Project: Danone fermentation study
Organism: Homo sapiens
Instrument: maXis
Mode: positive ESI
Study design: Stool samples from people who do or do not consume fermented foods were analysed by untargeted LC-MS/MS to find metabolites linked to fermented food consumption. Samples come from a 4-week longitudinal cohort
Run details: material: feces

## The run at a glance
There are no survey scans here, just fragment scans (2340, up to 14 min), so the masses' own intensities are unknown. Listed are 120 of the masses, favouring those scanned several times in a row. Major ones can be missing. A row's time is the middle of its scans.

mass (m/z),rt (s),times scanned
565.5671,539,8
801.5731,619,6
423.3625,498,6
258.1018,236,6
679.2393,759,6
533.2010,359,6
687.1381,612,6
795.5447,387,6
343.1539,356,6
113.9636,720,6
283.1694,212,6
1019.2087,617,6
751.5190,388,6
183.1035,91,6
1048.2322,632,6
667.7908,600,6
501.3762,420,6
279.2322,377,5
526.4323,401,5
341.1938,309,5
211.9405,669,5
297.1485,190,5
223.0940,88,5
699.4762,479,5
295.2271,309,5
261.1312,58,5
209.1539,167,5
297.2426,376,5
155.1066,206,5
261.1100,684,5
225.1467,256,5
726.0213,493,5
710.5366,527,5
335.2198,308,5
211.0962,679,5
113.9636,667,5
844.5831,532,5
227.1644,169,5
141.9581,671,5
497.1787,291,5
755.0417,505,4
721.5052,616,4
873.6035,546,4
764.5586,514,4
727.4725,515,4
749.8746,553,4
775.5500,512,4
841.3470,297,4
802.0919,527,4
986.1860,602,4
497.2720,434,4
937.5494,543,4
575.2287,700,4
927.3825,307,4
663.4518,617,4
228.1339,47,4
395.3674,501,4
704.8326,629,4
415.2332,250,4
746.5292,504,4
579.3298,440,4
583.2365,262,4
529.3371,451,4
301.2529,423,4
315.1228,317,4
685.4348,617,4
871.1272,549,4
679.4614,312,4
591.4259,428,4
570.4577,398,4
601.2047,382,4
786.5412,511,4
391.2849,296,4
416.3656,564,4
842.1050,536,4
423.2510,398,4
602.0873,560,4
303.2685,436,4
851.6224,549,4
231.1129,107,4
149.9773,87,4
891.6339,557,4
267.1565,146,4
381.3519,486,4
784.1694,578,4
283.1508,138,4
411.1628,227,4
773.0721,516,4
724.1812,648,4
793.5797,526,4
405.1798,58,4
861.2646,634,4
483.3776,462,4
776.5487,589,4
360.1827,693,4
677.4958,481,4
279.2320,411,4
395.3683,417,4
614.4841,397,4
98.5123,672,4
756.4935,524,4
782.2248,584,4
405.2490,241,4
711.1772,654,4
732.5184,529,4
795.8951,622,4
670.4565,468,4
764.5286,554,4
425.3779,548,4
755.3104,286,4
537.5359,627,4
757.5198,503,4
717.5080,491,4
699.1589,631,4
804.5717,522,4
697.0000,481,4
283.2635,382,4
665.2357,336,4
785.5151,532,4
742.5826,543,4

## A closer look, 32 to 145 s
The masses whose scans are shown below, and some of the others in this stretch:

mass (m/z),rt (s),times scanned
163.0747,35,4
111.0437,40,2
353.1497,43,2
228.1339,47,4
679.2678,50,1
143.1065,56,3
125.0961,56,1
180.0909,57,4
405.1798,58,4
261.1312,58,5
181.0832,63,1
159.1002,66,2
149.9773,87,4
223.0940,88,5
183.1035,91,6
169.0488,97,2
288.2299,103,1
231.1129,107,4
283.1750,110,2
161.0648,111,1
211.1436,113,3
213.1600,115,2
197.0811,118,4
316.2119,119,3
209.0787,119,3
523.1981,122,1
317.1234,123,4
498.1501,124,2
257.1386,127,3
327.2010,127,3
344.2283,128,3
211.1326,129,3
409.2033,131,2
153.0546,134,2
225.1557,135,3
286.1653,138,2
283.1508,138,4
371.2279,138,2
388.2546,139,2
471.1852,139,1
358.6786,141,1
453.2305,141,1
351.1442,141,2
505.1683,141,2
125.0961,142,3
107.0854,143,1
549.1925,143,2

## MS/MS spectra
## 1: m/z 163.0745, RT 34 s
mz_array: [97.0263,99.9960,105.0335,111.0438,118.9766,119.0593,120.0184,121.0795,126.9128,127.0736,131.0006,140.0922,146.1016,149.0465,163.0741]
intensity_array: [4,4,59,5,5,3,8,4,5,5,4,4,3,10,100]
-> Ion formula C10H11O2+; adduct and structure open. A better scan would help confirm this.
Peak formulas, by exact mass: 163.0741 = C10H11O2+ precursor; 111.0438 = C6H7O2+; 105.0335 = C7H5O+
Ranked candidates: Benzoylacetone, CC(=O)CC(=O)c1ccccc1 as [M+H]+ (35%); Allyl benzoate, C=CCOC(=O)c1ccccc1 as [M+H]+ (18%); 3-hydroxypropyl benzoate, O=C(OCCCO)c1ccccc1 as [M+H-H2O]+ (5%); other (42%)

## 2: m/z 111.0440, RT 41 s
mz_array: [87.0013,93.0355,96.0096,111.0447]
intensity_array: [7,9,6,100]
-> Likely formula C6H6O2 ([M+H]+, ion C6H7O2+).

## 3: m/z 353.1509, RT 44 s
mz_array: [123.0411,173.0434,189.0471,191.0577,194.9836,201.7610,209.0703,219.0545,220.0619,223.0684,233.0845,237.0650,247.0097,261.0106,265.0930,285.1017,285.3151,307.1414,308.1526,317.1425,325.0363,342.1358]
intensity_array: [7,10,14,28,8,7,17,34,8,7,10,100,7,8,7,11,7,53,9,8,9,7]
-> Likely formula C20H20N2O4 ([M+H]+, ion C20H21N2O4+). A better scan would help confirm this.
Peak formulas, by exact mass: 285.1017 = C19H13N2O+; 237.0650 = C14H9N2O2+; 233.0845 = C16H11NO+•; 209.0703 = C13H9N2O+; 191.0577 = C10H9NO3+•
Ranked candidates for C20H20N2O4 [M+H]+: CCOC(=O)CC1CC(C(=O)OCC)=C(c2ccccc2)C1(C#N)C#N (11%); other (89%)

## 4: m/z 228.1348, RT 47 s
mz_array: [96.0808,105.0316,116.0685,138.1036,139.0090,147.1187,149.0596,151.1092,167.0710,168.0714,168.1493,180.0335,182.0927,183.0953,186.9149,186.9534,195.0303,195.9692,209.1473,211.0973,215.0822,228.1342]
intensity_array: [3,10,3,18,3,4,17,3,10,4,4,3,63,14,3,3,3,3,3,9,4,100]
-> Losses from the precursor: C2H6O to 182.0927. By mass alone: 167.0710 C9H11O3+. Candidate ion formulas, none certain: C10H18N3O3+ 0.08. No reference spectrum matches.

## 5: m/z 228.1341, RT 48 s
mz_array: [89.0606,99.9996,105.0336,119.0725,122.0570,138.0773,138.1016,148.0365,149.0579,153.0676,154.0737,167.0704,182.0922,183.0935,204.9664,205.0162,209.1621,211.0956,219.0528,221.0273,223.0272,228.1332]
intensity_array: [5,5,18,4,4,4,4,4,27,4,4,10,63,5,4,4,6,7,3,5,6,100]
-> Ion formula probably C10H18N3O3+. The call may need more than this one scan.
Peak formulas, by exact mass: 228.1332 = C10H18N3O3+ precursor; 182.0922 = C8H12N3O2+; 167.0704 = C9H11O3+; 149.0579 = C7H7N3O+•; 138.1016 = C7H12N3+; 105.0336 = C7H5O+; 89.0606 = C4H9O2+

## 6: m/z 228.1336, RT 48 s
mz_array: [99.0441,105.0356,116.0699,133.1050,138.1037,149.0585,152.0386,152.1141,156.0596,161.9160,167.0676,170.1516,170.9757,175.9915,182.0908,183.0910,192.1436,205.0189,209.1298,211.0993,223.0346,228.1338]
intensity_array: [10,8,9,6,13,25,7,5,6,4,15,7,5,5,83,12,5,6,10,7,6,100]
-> Losses from the precursor: C2H6O to 182.0908. By mass alone: 116.0699 C5H10NO2+, 99.0441 C5H7O2+. No formula scored well. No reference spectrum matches.

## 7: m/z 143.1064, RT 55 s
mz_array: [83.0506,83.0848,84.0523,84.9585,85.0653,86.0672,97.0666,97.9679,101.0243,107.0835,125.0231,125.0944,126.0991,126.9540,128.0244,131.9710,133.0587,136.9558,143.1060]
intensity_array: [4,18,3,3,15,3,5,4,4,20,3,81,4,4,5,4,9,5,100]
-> Ion formula C8H15O2+; adduct and structure open. A better scan would help confirm this.

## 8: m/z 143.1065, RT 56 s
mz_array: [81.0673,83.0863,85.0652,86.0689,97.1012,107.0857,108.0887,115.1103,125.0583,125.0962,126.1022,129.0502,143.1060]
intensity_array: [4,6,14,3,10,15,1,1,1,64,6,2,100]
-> Likely formula C8H14O2 ([M+H]+, ion C8H15O2+).
Peak formulas, by exact mass: 143.1060 = C8H15O2+ precursor; 125.0962 = C8H13O+; 107.0857 = C8H11+; 97.1012 = C7H13+; 85.0652 = C5H9O+; 83.0863 = C6H11+

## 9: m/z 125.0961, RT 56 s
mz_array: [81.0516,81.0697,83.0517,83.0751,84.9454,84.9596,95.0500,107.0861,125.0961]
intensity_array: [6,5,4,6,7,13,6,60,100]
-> Elutes with scan 8, and the two masses fit one molecule, C8H14O2, as [M+H]+ there and [M+H-H2O]+ here. So this ion is probably C8H13O+.
Peak formulas, by exact mass: 125.0961 = C8H13O+ precursor; 107.0861 = C8H11+; 95.0500 = C6H7O+; 81.0697 = C6H9+

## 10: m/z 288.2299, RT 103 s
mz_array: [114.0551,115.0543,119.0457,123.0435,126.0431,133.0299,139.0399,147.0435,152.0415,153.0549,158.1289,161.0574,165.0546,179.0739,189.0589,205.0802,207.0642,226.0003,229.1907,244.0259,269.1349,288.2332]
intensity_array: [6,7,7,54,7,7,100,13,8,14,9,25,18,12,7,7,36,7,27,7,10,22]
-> By mass alone: 114.0551 C5H8NO2+. No formula scored well. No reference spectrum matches.

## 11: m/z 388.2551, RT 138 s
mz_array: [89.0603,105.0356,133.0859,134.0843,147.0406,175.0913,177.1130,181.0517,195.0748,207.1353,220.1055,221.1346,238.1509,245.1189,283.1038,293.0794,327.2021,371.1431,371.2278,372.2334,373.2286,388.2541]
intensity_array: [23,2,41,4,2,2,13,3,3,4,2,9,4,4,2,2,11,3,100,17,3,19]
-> Likely Octaethylene glycol, OCCOCCOCCOCCOCCOCCOCCOCCO (C16H34O9, [M+NH4]+). Class: Organooxygen compounds.
Peak formulas, by exact mass: 388.2541 = C16H38NO9+ precursor; 371.2278 = C16H35O9+; 327.2021 = C14H31O8+ from *OCCOCCOCCOCCOCCOCCOCCO; 177.1130 = C8H17O4+ from *CCOCCOCCOCCO; 133.0859 = C6H13O3+ from *CCOCCOCCO; 89.0603 = C4H9O2+ from *CCOCCO
Ranked candidates for C16H34O9 [M+NH4]+: Octaethylene glycol, OCCOCCOCCOCCOCCOCCOCCOCCO (87%); other (13%)

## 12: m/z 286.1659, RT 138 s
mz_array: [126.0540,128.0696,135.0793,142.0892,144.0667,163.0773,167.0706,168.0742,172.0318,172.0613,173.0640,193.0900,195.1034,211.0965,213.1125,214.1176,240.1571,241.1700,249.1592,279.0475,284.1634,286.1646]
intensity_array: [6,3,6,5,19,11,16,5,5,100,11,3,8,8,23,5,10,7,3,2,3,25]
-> Likely formula C14H23NO5 ([M+H]+, ion C14H24NO5+). Class: Carboxylic acids and derivatives. A better scan would help confirm this.
Peak formulas, by exact mass: 286.1646 = C14H24NO5+ precursor; 213.1125 = C11H17O4+; 211.0965 = C11H15O4+; 172.0613 = C7H10NO4+; 167.0706 = C9H11O3+; 126.0540 = C6H8NO2+

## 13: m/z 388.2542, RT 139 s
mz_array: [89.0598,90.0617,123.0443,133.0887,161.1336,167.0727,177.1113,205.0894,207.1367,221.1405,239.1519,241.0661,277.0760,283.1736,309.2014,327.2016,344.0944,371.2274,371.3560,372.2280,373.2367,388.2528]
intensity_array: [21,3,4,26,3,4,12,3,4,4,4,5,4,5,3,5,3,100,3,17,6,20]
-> Ion formula C16H38NO9+; adduct and structure open. Class: Organooxygen compounds.
Peak formulas, by exact mass: 388.2528 = C16H38NO9+ precursor; 371.2274 = C16H35O9+; 327.2016 = C14H31O8+; 283.1736 = C12H27O7+; 207.1367 = C13H19O2+; 177.1113 = C8H17O4+; 89.0598 = C4H9O2+

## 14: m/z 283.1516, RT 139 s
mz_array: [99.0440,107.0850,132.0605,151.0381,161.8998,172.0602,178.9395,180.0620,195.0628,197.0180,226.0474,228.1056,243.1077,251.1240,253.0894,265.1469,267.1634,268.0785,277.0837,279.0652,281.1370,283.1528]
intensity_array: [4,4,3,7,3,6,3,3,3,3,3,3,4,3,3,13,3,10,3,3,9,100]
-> By mass alone: 107.0850 C8H11+. No formula scored well. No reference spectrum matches.

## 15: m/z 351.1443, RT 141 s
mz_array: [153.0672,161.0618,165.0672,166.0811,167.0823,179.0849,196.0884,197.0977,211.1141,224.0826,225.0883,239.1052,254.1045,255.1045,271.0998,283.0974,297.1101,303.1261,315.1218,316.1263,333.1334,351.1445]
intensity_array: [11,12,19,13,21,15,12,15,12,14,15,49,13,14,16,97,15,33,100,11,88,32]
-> Ion formula probably C18H23O7+. A better scan would help confirm this.
Peak formulas, by exact mass: 351.1445 = C18H23O7+ precursor; 333.1334 = C18H21O6+; 315.1218 = C18H19O5+; 283.0974 = C17H15O4+; 239.1052 = C16H15O2+; 224.0826 = C15H12O2+•; 196.0884 = C14H12O+•; 179.0849 = C14H11+

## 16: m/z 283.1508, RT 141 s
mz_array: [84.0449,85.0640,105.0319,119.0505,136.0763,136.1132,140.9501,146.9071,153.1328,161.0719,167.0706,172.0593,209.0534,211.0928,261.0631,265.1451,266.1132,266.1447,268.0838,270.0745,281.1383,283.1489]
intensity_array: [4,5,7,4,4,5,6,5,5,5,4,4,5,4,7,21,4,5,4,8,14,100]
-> No formula scored well. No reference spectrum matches.

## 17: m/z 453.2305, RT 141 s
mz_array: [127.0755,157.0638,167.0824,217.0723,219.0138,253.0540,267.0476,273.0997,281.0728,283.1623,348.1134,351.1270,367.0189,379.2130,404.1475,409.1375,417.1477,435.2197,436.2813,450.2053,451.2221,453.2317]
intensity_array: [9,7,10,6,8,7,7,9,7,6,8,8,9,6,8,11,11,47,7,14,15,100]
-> Losses from the precursor: H2O to 435.2197. By mass alone: 127.0755 C7H11O2+. No formula scored well. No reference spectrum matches.

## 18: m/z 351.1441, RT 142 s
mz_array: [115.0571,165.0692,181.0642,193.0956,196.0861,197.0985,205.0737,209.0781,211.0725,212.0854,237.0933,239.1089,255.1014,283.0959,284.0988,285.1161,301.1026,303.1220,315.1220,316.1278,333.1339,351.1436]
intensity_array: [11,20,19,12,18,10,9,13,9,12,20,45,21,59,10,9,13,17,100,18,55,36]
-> Ion formula probably C18H23O7+.
Peak formulas, by exact mass: 351.1436 = C18H23O7+ precursor; 333.1339 = C18H21O6+; 315.1220 = C18H19O5+; 303.1220 = C17H19O5+; 283.0959 = C17H15O4+; 255.1014 = C16H15O3+; 181.0642 = C13H9O+; 165.0692 = C13H9+

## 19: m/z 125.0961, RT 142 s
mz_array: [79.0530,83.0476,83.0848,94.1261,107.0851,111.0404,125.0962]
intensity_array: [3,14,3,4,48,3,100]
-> Likely formula C8H12O ([M+H]+, ion C8H13O+). A better scan would help confirm this.
Peak formulas, by exact mass: 125.0962 = C8H13O+ precursor; 107.0851 = C8H11+; 83.0848 = C6H11+
Ranked candidates for C8H12O [M+H]+: 2,3-Dimethyl-2-cyclohexen-1-one, CC1=C(C)C(=O)CCC1 (24%); 2-propylcyclopent-2-en-1-one, CCCC1=CCCC1=O (4%); other (72%)

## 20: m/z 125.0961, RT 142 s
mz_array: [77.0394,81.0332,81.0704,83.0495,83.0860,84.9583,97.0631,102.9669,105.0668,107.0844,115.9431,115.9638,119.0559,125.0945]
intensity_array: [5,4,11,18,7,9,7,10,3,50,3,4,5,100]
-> Ion formula C8H13O+; adduct and structure open. A better scan would help confirm this.

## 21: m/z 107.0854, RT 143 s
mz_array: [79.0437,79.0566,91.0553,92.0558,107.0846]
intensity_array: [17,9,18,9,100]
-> Ion formula probably C8H11+.

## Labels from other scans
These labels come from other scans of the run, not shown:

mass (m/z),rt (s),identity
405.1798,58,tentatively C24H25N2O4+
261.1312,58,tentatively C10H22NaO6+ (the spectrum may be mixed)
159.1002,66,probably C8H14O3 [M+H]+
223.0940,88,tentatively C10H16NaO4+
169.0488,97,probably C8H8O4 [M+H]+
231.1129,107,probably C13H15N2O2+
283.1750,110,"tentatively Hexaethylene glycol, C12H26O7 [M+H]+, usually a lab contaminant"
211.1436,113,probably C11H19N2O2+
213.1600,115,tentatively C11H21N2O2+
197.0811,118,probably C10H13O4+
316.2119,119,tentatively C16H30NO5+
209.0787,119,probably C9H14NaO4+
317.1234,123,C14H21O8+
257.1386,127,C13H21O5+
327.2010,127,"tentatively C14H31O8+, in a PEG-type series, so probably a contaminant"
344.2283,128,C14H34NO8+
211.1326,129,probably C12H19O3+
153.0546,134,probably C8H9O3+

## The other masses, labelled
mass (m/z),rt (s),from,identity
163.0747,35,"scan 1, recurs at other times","probably C10H11O2+ (perhaps background, or a peak's tail)"
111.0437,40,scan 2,probably C6H6O2 [M+H]+
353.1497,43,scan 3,probably C20H20N2O4 [M+H]+
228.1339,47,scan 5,tentatively C10H18N3O3+
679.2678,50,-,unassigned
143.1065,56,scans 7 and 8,probably C8H14O2 [M+H]+
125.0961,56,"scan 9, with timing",probably [M+H-H2O]+ of the molecule that gives 143.1065 (C8H14O2)
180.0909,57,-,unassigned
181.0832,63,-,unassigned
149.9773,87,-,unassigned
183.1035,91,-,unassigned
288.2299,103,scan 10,unassigned
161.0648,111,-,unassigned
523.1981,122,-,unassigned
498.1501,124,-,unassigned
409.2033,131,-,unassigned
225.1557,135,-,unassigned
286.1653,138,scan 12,probably C14H23NO5 [M+H]+
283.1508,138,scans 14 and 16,unassigned
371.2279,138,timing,"probably [M+H]+ of the molecule that gives 388.2546 (likely Octaethylene glycol), usually a lab contaminant"
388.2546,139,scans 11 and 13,"likely Octaethylene glycol, C16H34O9 [M+NH4]+, usually a lab contaminant"
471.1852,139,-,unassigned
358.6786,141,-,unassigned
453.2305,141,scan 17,unassigned
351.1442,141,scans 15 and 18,tentatively C18H23O7+
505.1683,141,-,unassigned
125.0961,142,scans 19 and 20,probably C8H12O [M+H]+
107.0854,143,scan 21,tentatively C8H11+
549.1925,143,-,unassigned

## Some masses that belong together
- At 56 s, 2 masses probably come from one molecule, C8H14O2: 143.1065 [M+H]+ and 125.0961 [M+H-H2O]+.
- At 139 s, 2 masses probably come from one molecule, likely Octaethylene glycol (C16H34O9), usually a lab contaminant: 388.2546 [M+NH4]+ and 371.2279 [M+H]+.